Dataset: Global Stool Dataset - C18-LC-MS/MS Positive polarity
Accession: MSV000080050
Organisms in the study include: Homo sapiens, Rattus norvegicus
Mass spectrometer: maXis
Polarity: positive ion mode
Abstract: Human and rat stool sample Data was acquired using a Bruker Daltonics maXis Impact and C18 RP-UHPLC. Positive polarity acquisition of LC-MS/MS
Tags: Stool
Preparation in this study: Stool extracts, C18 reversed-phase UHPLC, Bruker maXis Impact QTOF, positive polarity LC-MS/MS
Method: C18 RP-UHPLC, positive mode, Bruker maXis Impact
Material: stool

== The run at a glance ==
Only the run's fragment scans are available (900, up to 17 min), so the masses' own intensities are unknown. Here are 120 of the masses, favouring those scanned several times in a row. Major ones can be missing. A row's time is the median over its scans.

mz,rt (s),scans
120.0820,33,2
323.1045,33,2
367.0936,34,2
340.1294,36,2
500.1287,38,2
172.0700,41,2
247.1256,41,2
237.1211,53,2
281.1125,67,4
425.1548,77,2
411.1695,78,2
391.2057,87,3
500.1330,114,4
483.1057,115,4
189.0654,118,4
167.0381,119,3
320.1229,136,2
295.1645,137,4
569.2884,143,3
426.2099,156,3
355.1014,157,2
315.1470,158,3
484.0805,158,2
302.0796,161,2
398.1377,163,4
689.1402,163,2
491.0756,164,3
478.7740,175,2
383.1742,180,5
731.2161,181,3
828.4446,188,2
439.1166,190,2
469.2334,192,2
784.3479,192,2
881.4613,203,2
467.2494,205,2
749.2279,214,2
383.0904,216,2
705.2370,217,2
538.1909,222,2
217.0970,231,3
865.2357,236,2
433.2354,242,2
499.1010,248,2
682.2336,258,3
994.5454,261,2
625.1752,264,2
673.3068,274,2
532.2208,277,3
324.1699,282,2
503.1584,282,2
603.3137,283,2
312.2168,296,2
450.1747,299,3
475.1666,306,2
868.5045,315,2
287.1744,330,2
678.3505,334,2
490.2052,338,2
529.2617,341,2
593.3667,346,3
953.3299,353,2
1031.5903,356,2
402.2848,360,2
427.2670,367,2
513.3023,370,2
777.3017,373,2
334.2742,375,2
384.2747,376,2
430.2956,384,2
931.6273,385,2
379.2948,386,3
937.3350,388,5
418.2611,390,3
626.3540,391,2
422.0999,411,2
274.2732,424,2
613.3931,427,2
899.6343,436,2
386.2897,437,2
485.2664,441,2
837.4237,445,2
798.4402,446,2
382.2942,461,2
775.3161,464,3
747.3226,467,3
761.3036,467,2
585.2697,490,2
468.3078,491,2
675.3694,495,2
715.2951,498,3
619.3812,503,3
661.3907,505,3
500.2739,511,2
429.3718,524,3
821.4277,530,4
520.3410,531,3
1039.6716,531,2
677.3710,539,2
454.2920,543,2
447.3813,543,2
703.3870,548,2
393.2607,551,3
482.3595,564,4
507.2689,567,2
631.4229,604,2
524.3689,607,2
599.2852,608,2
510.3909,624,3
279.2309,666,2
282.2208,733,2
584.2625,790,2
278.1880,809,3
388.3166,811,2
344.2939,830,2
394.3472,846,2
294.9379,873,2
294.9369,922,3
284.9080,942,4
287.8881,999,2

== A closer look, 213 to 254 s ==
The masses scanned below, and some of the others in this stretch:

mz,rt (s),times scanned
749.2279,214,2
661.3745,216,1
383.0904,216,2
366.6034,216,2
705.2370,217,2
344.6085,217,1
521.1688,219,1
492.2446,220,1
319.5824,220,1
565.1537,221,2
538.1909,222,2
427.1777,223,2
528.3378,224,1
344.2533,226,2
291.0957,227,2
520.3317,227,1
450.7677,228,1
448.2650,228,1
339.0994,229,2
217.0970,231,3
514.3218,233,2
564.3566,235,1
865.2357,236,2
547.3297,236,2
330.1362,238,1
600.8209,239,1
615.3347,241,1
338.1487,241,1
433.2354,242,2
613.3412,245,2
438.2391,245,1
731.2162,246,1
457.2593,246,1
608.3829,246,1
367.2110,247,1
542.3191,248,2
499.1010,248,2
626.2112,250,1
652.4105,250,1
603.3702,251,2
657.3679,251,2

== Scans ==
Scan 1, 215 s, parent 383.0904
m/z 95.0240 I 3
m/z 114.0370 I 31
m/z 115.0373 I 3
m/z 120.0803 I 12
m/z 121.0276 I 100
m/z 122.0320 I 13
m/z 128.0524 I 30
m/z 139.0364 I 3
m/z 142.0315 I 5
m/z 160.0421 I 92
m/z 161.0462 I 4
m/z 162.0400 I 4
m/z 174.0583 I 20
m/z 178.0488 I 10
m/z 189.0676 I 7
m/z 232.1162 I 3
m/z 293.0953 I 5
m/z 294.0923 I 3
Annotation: Ion C16H19N2O7S+, likely [M+H]+ of C16H18N2O7S; structure open. Class: Carboxylic acids and derivatives.
Structure candidates for C16H18N2O7S [M+H]+, most likely first:
  CC1(C)SC(C(NC(=O)C(=O)c2ccc(O)cc2)C(=O)O)NC1C(=O)O (in silico), p=22%
  something else, p=78%
Assigned peaks:
  114.0370: C5H8NS+
  120.0803: C8H10N+
  121.0276: C7H5O2+
  128.0524: C6H10NS+
  142.0315: C6H8NOS+
  160.0421: C6H10NO2S+
  174.0583: C7H12NO2S+
  178.0488: C9H8NO3+
  189.0676: C7H13N2O2S+
  293.0953: C14H17N2O3S+ (loss of C2H2O4)

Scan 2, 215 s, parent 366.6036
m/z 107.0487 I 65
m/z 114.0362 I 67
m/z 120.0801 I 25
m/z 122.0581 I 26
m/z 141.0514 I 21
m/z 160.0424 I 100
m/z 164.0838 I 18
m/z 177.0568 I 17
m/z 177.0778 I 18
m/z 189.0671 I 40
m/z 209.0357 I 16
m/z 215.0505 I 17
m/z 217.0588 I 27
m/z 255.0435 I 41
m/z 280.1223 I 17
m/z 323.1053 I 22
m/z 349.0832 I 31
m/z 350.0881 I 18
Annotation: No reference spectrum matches. No formula scored well. By mass alone: 120.0801 C8H10N+.

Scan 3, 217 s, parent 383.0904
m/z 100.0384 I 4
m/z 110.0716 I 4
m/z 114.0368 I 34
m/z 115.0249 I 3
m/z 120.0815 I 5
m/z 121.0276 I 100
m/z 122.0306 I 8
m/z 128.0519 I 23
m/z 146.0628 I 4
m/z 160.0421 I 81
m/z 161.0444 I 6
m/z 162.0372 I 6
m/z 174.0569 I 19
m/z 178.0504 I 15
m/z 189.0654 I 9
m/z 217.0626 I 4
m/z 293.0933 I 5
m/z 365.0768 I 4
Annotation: Ion C16H19N2O7S+, likely [M+H]+ of C16H18N2O7S; structure open. Class: Carboxylic acids and derivatives.
Structure candidates for C16H18N2O7S [M+H]+, most likely first:
  CC1(C)SC(C(NC(=O)C(=O)c2ccc(O)cc2)C(=O)O)NC1C(=O)O (in silico), p=22%
  something else, p=78%
Assigned peaks:
  114.0368: C5H8NS+
  121.0276: C7H5O2+
  128.0519: C6H10NS+
  146.0628: C6H12NOS+
  160.0421: C6H10NO2S+
  162.0372: C9H8NS+
  174.0569: C7H12NO2S+
  189.0654: C10H9N2O2+
  217.0626: C8H13N2O3S+
  293.0933: C14H17N2O3S+ (loss of C2H2O4)

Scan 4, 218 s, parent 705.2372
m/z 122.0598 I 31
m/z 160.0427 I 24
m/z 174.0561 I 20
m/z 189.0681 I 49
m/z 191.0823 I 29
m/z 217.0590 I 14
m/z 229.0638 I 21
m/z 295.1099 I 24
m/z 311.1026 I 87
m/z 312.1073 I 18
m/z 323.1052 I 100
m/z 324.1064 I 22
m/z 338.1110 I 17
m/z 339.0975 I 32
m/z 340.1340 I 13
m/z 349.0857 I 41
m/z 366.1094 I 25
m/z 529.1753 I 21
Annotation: [M+H]+ of C31H40N6O9S2; a weak lead is CC1(C)SC(CNC(=O)C(NC(=O)C(NC(=O)C(N)c2ccc(O)cc2)C2NC(C(=O)O)C(C)(C)S2)c2ccc(O)cc2)NC1C(=O)O or something close to it. Class: Carboxylic acids and derivatives.
Structure candidates for C31H40N6O9S2 [M+H]+, most likely first:
  CC1(C)SC(CNC(=O)C(NC(=O)C(NC(=O)C(N)c2ccc(O)cc2)C2NC(C(=O)O)C(C)(C)S2)c2ccc(O)cc2)NC1C(=O)O, p=39%
  something else, p=61%
Assigned peaks:
  122.0598: C7H8NO+
  160.0427: C6H10NO2S+

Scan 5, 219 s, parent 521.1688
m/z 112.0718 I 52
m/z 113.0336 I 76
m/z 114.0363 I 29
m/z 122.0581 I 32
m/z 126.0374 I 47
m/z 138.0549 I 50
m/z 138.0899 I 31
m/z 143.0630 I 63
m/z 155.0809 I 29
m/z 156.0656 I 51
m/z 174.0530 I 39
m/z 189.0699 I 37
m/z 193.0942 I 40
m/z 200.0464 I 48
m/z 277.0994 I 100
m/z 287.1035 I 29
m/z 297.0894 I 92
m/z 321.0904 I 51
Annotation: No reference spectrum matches. No formula scored well. By mass alone: 156.0656 C7H10NO3+, 155.0809 C7H11N2O2+, 138.0549 C7H8NO2+, 113.0336 C4H5N2O2+.

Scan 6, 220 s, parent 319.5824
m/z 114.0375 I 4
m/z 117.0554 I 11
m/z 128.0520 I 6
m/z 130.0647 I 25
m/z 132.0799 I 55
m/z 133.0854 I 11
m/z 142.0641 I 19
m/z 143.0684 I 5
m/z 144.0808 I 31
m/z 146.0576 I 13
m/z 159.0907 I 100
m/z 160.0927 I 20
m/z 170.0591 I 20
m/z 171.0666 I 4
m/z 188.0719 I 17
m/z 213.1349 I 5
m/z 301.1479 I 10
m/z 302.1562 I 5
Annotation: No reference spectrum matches. No formula scored well.

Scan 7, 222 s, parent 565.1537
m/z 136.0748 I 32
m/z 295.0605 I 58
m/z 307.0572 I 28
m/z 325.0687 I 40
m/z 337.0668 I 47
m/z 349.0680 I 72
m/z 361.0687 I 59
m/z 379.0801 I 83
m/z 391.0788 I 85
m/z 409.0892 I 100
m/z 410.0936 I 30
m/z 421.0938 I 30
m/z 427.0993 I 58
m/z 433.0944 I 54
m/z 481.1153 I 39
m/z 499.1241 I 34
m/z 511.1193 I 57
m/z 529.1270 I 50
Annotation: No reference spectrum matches. No formula scored well. Mass differences fit 3 H2O to 511.1193.

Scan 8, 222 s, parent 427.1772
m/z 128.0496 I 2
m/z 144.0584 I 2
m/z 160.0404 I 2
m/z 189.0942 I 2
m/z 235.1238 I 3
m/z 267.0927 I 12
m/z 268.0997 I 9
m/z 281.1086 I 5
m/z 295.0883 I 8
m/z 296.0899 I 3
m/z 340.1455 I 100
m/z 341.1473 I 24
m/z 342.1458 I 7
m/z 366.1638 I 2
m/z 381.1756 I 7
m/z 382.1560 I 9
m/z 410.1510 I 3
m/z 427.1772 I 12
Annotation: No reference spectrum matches. Candidate ion formulas, none certain: C20H28N4NaO3S+, score 0.08.

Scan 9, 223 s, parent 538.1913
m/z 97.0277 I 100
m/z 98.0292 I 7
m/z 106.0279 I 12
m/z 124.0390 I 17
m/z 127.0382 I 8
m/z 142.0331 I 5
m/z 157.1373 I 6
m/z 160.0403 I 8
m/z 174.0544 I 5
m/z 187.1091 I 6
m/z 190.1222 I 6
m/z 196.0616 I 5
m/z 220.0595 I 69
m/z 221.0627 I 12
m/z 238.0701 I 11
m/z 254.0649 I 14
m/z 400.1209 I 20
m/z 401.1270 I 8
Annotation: [M+H]+ of C25H31NO12; a weak lead is O=C(OCC1(O)COC(OC2C(Oc3ccc(CCO)cc3)OC(CO)C(O)C2O)C1O)c1cccnc1 or something close to it.
Assigned peaks:
  97.0277: C5H5O2+
  106.0279: C6H4NO+
  124.0390: C6H6NO2+
  127.0382: C6H7O3+
  174.0544: C10H8NO2+
  190.1222: C12H16NO+
  220.0595: C11H10NO4+
  238.0701: C11H12NO5+
  254.0649: C11H12NO6+
  400.1209: C17H22NO10+

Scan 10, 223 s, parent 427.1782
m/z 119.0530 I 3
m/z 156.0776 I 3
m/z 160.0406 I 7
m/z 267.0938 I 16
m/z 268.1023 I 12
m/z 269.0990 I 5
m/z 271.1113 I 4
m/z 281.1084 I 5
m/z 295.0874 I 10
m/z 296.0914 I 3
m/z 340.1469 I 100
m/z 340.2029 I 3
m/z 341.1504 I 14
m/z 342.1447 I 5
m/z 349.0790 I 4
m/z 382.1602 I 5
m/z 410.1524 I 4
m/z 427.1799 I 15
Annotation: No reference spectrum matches. Candidate ion formulas, none certain: C22H27N4O3S+, score 0.49.

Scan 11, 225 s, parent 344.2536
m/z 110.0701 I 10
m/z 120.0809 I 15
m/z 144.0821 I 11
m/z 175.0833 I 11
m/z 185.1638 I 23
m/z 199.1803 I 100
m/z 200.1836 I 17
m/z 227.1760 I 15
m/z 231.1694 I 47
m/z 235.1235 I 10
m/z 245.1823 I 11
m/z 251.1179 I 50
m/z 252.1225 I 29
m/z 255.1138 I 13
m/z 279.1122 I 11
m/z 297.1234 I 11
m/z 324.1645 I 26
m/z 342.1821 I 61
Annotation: Best ion formula, uncertain: C17H34N3O4+. This scan alone may not settle the call.

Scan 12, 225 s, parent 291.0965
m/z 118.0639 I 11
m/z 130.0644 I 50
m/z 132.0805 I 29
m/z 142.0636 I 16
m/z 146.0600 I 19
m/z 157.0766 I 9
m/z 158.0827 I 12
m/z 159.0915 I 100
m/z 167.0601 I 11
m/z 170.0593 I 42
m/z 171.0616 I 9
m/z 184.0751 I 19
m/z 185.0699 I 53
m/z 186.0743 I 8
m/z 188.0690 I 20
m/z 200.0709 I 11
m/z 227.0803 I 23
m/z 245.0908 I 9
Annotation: [M+H]+ of C14H14N2O5; best candidate, uncertain: Malonyltryptophan, O=C(O)CC(=O)NC(Cc1c[nH]c2ccccc12)C(=O)O. Class: Carboxylic acids and derivatives.
Structure candidates for C14H14N2O5 [M+H]+, most likely first:
  Malonyltryptophan, O=C(O)CC(=O)NC(Cc1c[nH]c2ccccc12)C(=O)O, p=66%
  something else, p=34%
Assigned peaks:
  118.0639: C8H8N+
  130.0644: C9H8N+
  132.0805: C9H10N+
  142.0636: C10H8N+
  146.0600: C9H8NO+
  158.0827: C10H10N2+•
  159.0915: C10H11N2+
  167.0601: C11H7N2+
  170.0593: C11H8NO+
  184.0751: C12H10NO+
  185.0699: C11H9N2O+
  188.0690: C11H10NO2+
  200.0709: C12H10NO2+ (loss of C2H5NO3)
  227.0803: C13H11N2O2+ (loss of CH2O2 + H2O)
  245.0908: C13H13N2O3+ (loss of CH2O2)

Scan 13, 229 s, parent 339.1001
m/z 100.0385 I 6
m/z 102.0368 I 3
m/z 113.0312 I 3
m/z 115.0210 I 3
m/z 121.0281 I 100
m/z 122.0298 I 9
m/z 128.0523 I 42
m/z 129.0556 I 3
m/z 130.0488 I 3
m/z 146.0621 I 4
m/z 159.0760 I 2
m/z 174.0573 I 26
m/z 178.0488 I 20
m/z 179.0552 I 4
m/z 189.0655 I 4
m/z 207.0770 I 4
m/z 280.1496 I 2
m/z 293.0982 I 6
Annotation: Ion C15H19N2O5S+, likely [M+H]+ of C15H18N2O5S; structure open. Class: Carboxylic acids and derivatives.
Structure candidates for C15H18N2O5S [M+H]+, most likely first:
  CC1(C)SC(CNC(=O)C(=O)c2ccc(O)cc2)NC1C(=O)O (in silico), p=12%
  CC1(C)SC(C(C=O)NC(=O)c2ccccc2O)NC1C(=O)O (in silico), p=4%
  something else, p=84%
Assigned peaks:
  100.0385: C4H6NO2+
  121.0281: C7H5O2+
  128.0523: C6H10NS+
  174.0573: C7H12NO2S+
  178.0488: C9H8NO3+
  189.0655: C10H9N2O2+

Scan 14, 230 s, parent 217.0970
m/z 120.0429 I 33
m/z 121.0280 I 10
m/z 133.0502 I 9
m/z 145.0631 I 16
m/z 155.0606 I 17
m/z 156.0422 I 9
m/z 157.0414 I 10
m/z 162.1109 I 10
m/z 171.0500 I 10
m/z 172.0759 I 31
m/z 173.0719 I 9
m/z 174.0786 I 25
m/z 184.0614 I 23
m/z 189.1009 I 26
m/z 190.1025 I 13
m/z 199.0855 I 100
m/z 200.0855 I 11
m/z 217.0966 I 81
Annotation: Ion formula C12H13N2O2+; adduct and structure open.
Assigned peaks:
  121.0280: C7H5O2+ (loss of C5H8N2)
  155.0606: C10H7N2+ (loss of C2H6O2)
  172.0759: C11H10NO+ (loss of CH3NO)
  174.0786: C10H10N2O+•
  189.1009: C11H13N2O+ (loss of CO)
  199.0855: C12H11N2O+ (loss of H2O)
  217.0966: precursor

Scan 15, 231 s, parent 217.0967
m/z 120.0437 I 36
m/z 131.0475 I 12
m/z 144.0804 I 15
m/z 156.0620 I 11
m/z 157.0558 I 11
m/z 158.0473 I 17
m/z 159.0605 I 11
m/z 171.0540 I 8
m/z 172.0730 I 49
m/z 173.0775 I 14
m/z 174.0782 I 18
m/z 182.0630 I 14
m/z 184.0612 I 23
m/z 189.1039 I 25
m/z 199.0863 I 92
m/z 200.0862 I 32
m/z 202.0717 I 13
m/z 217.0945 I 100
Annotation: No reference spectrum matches. No formula scored well. Mass differences fit H2O to 199.0863. By mass alone: 144.0804 C10H10N+.

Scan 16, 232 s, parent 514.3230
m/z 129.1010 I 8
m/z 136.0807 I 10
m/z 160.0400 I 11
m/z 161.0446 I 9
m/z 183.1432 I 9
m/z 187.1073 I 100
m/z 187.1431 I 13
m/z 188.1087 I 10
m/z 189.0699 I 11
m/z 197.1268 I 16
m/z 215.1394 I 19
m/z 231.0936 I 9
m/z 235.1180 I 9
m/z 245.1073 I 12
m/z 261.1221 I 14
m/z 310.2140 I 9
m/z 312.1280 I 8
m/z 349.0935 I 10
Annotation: Ion C24H44N5O7+, likely [M+H]+ of C24H43N5O7; structure open. This scan alone may not settle the call.
Assigned peaks:
  129.1010: C6H13N2O+
  187.1073: C8H15N2O3+
  187.1431: C9H19N2O2+
  189.0699: C15H9+
  197.1268: C10H17N2O2+
  231.0936: C4H15N4O7+
  261.1221: C14H17N2O3+
  310.2140: C21H28NO+
  312.1280: C12H18N5O5+

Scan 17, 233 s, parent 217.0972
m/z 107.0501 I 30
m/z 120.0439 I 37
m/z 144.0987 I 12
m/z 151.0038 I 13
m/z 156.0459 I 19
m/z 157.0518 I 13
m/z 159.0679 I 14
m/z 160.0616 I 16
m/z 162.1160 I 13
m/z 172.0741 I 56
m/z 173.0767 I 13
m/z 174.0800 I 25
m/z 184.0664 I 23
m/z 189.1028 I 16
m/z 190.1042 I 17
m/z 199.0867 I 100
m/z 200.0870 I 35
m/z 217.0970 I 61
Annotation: Ion formula C12H13N2O2+; adduct and structure open.

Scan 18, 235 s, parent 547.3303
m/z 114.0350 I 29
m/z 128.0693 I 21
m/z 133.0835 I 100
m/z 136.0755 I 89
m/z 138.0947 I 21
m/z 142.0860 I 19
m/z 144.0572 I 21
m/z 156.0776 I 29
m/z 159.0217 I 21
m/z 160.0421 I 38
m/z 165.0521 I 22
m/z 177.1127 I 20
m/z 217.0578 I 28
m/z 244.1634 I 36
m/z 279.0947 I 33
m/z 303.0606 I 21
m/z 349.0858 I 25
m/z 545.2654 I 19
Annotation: Ion formula C24H51O13+; adduct and structure open. This scan alone may not settle the call. Much of the strong signal is not assigned to this ion.

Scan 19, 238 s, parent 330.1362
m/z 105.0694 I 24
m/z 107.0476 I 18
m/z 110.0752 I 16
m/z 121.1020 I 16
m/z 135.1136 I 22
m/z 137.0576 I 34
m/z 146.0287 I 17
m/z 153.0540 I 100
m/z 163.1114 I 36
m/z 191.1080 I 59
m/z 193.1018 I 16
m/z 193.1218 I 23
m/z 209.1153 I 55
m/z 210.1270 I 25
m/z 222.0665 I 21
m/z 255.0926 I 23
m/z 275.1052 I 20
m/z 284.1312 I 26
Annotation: Best ion formula, uncertain: C15H24NO5S+.

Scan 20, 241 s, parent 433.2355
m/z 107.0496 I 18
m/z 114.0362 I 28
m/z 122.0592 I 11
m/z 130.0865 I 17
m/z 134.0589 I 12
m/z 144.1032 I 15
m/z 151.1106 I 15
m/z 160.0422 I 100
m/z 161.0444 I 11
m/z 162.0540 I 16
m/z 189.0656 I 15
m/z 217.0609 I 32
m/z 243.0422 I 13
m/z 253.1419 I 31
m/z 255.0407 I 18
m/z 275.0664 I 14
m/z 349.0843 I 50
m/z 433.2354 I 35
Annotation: Best ion formula, uncertain: C20H37N2O6S+. This scan alone may not settle the call.
Assigned peaks:
  107.0496: C7H7O+
  114.0362: C5H8NS+
  122.0592: C7H8NO+
  130.0865: C6H12NO2+
  134.0589: C8H8NO+
  151.1106: C10H15O+
  160.0422: C6H10NO2S+
  162.0540: C9H8NO2+
  189.0656: C10H9N2O2+
  217.0609: C11H9N2O3+
  253.1419: C14H21O4+
  433.2354: precursor

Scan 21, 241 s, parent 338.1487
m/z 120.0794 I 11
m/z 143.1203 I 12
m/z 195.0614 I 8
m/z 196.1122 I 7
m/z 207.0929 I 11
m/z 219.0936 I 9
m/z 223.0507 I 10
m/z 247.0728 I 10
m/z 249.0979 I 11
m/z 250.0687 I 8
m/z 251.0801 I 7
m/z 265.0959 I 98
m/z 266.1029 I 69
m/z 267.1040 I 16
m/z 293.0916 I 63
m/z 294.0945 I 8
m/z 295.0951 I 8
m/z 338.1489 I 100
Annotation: Likely Zolpidem carboxylic acid, Cc1ccc2nc(-c3ccc(C(=O)O)cc3)c(CC(=O)N(C)C)n2c1 or a close isomer (C19H19N3O3, [M+H]+). Class: Azoles.
Structure candidates for C19H19N3O3 [M+H]+, most likely first:
  Zolpidem carboxylic acid, Cc1ccc2nc(-c3ccc(C(=O)O)cc3)c(CC(=O)N(C)C)n2c1, p=23%
  Cc1ccc(-c2nc3ccc(C(=O)O)cn3c2CC(=O)N(C)C)cc1, p=19%
  Cc1ccc(-c2nc3cc(C(=O)O)ccn3c2CC(=O)N(C)C)cc1 (in silico), p=3%
  something else, p=55%
Assigned peaks:
  120.0794: C8H10N+
  196.1122: C14H14N+
  251.0801: C15H11N2O2+ (loss of C4H9NO)
  265.0959: C16H13N2O2+ (loss of C3H7NO)
  266.1029: C16H14N2O2+•
  293.0916: C17H13N2O3+ (loss of C2H7N)
  338.1489: precursor

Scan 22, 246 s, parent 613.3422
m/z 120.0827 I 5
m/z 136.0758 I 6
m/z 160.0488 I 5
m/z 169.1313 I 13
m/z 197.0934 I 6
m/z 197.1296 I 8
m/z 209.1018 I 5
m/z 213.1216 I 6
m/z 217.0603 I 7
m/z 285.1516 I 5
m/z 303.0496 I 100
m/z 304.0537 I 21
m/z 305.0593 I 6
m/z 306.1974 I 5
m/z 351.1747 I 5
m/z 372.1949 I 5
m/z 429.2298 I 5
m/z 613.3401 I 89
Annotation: Best ion formula, uncertain: C26H54NaO14+. Another ion of the same compound would help confirm this.

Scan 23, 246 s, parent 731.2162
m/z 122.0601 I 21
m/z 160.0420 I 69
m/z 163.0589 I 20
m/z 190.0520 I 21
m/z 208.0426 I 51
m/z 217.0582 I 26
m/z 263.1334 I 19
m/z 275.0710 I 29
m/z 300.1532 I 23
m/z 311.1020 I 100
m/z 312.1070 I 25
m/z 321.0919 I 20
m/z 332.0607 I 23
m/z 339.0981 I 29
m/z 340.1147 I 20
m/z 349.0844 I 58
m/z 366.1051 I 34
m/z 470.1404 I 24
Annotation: [M+H]+ of C32H38N6O10S2; a weak lead is CC1(C)SC(C(NC(=O)C(N)c2ccc(O)cc2)C(=O)NC(C(=O)NC2C(=O)N3C2SC(C)(C)C3C(=O)O)c2ccc(O)cc2)NC1C(=O)O or something close to it. Class: Peptidomimetics.
Assigned peaks:
  122.0601: C7H8NO+
  160.0420: C6H10NO2S+
  163.0589: C6H11O5+
  190.0520: C7H12NO3S+
  208.0426: C10H10NO2S+
  263.1334: C9H19N4O5+

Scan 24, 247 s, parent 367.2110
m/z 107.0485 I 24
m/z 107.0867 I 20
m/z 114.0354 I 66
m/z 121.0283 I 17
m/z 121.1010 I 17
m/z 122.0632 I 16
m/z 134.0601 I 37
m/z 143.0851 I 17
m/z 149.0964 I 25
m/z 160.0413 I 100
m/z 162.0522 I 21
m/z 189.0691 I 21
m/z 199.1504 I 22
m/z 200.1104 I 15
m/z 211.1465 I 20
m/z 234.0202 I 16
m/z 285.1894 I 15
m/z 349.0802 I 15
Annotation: Ion C20H31O6+, likely [M+H]+ of C20H30O6; structure open. Much of the strong signal is not assigned to this ion.

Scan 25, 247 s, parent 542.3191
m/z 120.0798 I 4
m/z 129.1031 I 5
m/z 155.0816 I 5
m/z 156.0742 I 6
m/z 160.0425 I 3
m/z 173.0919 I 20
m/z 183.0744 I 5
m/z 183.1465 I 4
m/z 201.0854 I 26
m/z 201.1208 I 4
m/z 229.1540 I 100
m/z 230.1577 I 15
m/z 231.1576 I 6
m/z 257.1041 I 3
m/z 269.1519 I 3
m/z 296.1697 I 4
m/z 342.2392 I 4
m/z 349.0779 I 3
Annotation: Ion C25H44N5O8+, likely [M+H]+ of C25H43N5O8; structure open. Class: Polypeptides.
Assigned peaks:
  120.0798: C8H10N+
  155.0816: C7H11N2O2+
  173.0919: C7H13N2O3+
  201.0854: C8H13N2O4+
  229.1540: C11H21N2O3+

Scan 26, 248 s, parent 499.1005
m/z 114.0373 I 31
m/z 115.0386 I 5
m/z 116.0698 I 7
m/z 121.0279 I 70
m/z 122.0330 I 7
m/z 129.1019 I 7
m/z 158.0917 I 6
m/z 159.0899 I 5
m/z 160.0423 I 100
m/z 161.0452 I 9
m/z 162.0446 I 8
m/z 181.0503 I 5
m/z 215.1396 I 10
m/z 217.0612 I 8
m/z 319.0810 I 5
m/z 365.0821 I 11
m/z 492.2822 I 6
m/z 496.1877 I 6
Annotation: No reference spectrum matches. No formula scored well. By mass alone: 158.0917 C6H12N3O2+, 129.1019 C6H13N2O+, 116.0698 C5H10NO2+.

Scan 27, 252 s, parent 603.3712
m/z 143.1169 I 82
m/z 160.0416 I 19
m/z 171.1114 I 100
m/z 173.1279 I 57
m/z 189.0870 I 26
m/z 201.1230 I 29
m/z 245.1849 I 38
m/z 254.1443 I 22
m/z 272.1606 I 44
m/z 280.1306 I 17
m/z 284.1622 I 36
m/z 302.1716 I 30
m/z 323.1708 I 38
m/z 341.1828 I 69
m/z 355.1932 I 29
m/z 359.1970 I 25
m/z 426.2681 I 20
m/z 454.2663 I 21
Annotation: Ion C27H51N6O9+, likely [M+H]+ of C27H50N6O9; structure open. Class: Carboxylic acids and derivatives.
Assigned peaks:
  143.1169: C7H15N2O+
  171.1114: C8H15N2O2+
  173.1279: C8H17N2O2+
  201.1230: C9H17N2O3+
  245.1849: C12H25N2O3+
  254.1443: C7H20N5O5+
  323.1708: C15H23N4O4+
  341.1828: C17H27NO6+•

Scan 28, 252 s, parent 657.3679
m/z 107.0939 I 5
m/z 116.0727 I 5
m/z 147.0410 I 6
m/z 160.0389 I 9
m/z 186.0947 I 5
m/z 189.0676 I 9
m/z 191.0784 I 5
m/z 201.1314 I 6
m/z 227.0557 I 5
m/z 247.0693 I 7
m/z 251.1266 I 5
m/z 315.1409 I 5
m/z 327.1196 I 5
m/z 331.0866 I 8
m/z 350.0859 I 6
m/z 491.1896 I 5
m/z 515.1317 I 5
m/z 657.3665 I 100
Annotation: Best ion formula, uncertain: C28H58NaO15+. Another ion of the same compound would help confirm this.

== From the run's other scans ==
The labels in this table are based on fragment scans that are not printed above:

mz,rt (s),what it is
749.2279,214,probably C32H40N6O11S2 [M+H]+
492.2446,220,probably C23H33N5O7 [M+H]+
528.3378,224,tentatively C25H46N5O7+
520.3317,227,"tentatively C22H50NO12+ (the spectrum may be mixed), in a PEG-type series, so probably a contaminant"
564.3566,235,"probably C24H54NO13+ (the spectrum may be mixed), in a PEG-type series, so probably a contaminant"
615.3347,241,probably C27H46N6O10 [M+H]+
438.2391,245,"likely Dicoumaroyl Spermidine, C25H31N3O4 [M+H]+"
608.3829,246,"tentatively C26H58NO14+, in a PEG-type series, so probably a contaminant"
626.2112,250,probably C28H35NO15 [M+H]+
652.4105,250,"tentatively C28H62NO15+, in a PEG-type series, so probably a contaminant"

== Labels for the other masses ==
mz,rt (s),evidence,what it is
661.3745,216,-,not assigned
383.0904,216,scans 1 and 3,probably C16H18N2O7S [M+H]+
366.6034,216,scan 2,not assigned
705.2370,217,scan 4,"tentatively CC1(C)SC(CNC(=O)C(NC(=O)C(NC(=O)C(N)c2ccc(O)cc2)C2NC(C(=O)O)C(C)(C)S2)c2ccc(O)cc2)NC1C(=O)O or an isomer, C31H40N6O9S2 [M+H]+"
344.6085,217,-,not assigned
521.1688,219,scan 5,not assigned
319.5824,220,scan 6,not assigned
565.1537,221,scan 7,not assigned
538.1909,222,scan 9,"tentatively O=C(OCC1(O)COC(OC2C(Oc3ccc(CCO)cc3)OC(CO)C(O)C2O)C1O)c1cccnc1 or an isomer, C25H31NO12 [M+H]+"
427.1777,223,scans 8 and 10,not assigned
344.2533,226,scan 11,tentatively C17H34N3O4+
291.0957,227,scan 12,"tentatively Malonyltryptophan, C14H14N2O5 [M+H]+"
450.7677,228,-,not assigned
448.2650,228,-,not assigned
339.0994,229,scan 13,probably C15H18N2O5S [M+H]+
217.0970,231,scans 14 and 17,C12H13N2O2+
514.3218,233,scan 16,probably C24H43N5O7 [M+H]+
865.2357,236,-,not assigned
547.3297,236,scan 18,probably C24H51O13+ (the spectrum may be mixed)
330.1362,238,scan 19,tentatively C15H24NO5S+
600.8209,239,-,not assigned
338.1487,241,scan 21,"likely Zolpidem carboxylic acid or an isomer, C19H19N3O3 [M+H]+"
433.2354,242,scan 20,tentatively C20H37N2O6S+
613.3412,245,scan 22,tentatively C26H54NaO14+
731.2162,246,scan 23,"tentatively CC1(C)SC(C(NC(=O)C(N)c2ccc(O)cc2)C(=O)NC(C(=O)NC2C(=O)N3C2SC(C)(C)C3C(=O)O)c2ccc(O)cc2)NC1C(=O)O or an isomer, C32H38N6O10S2 [M+H]+"
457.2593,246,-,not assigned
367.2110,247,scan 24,probably C20H30O6 [M+H]+ (the spectrum may be mixed)
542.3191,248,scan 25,probably C25H43N5O8 [M+H]+
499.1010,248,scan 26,not assigned
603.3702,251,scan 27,probably C27H50N6O9 [M+H]+
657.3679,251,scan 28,tentatively C28H58NaO15+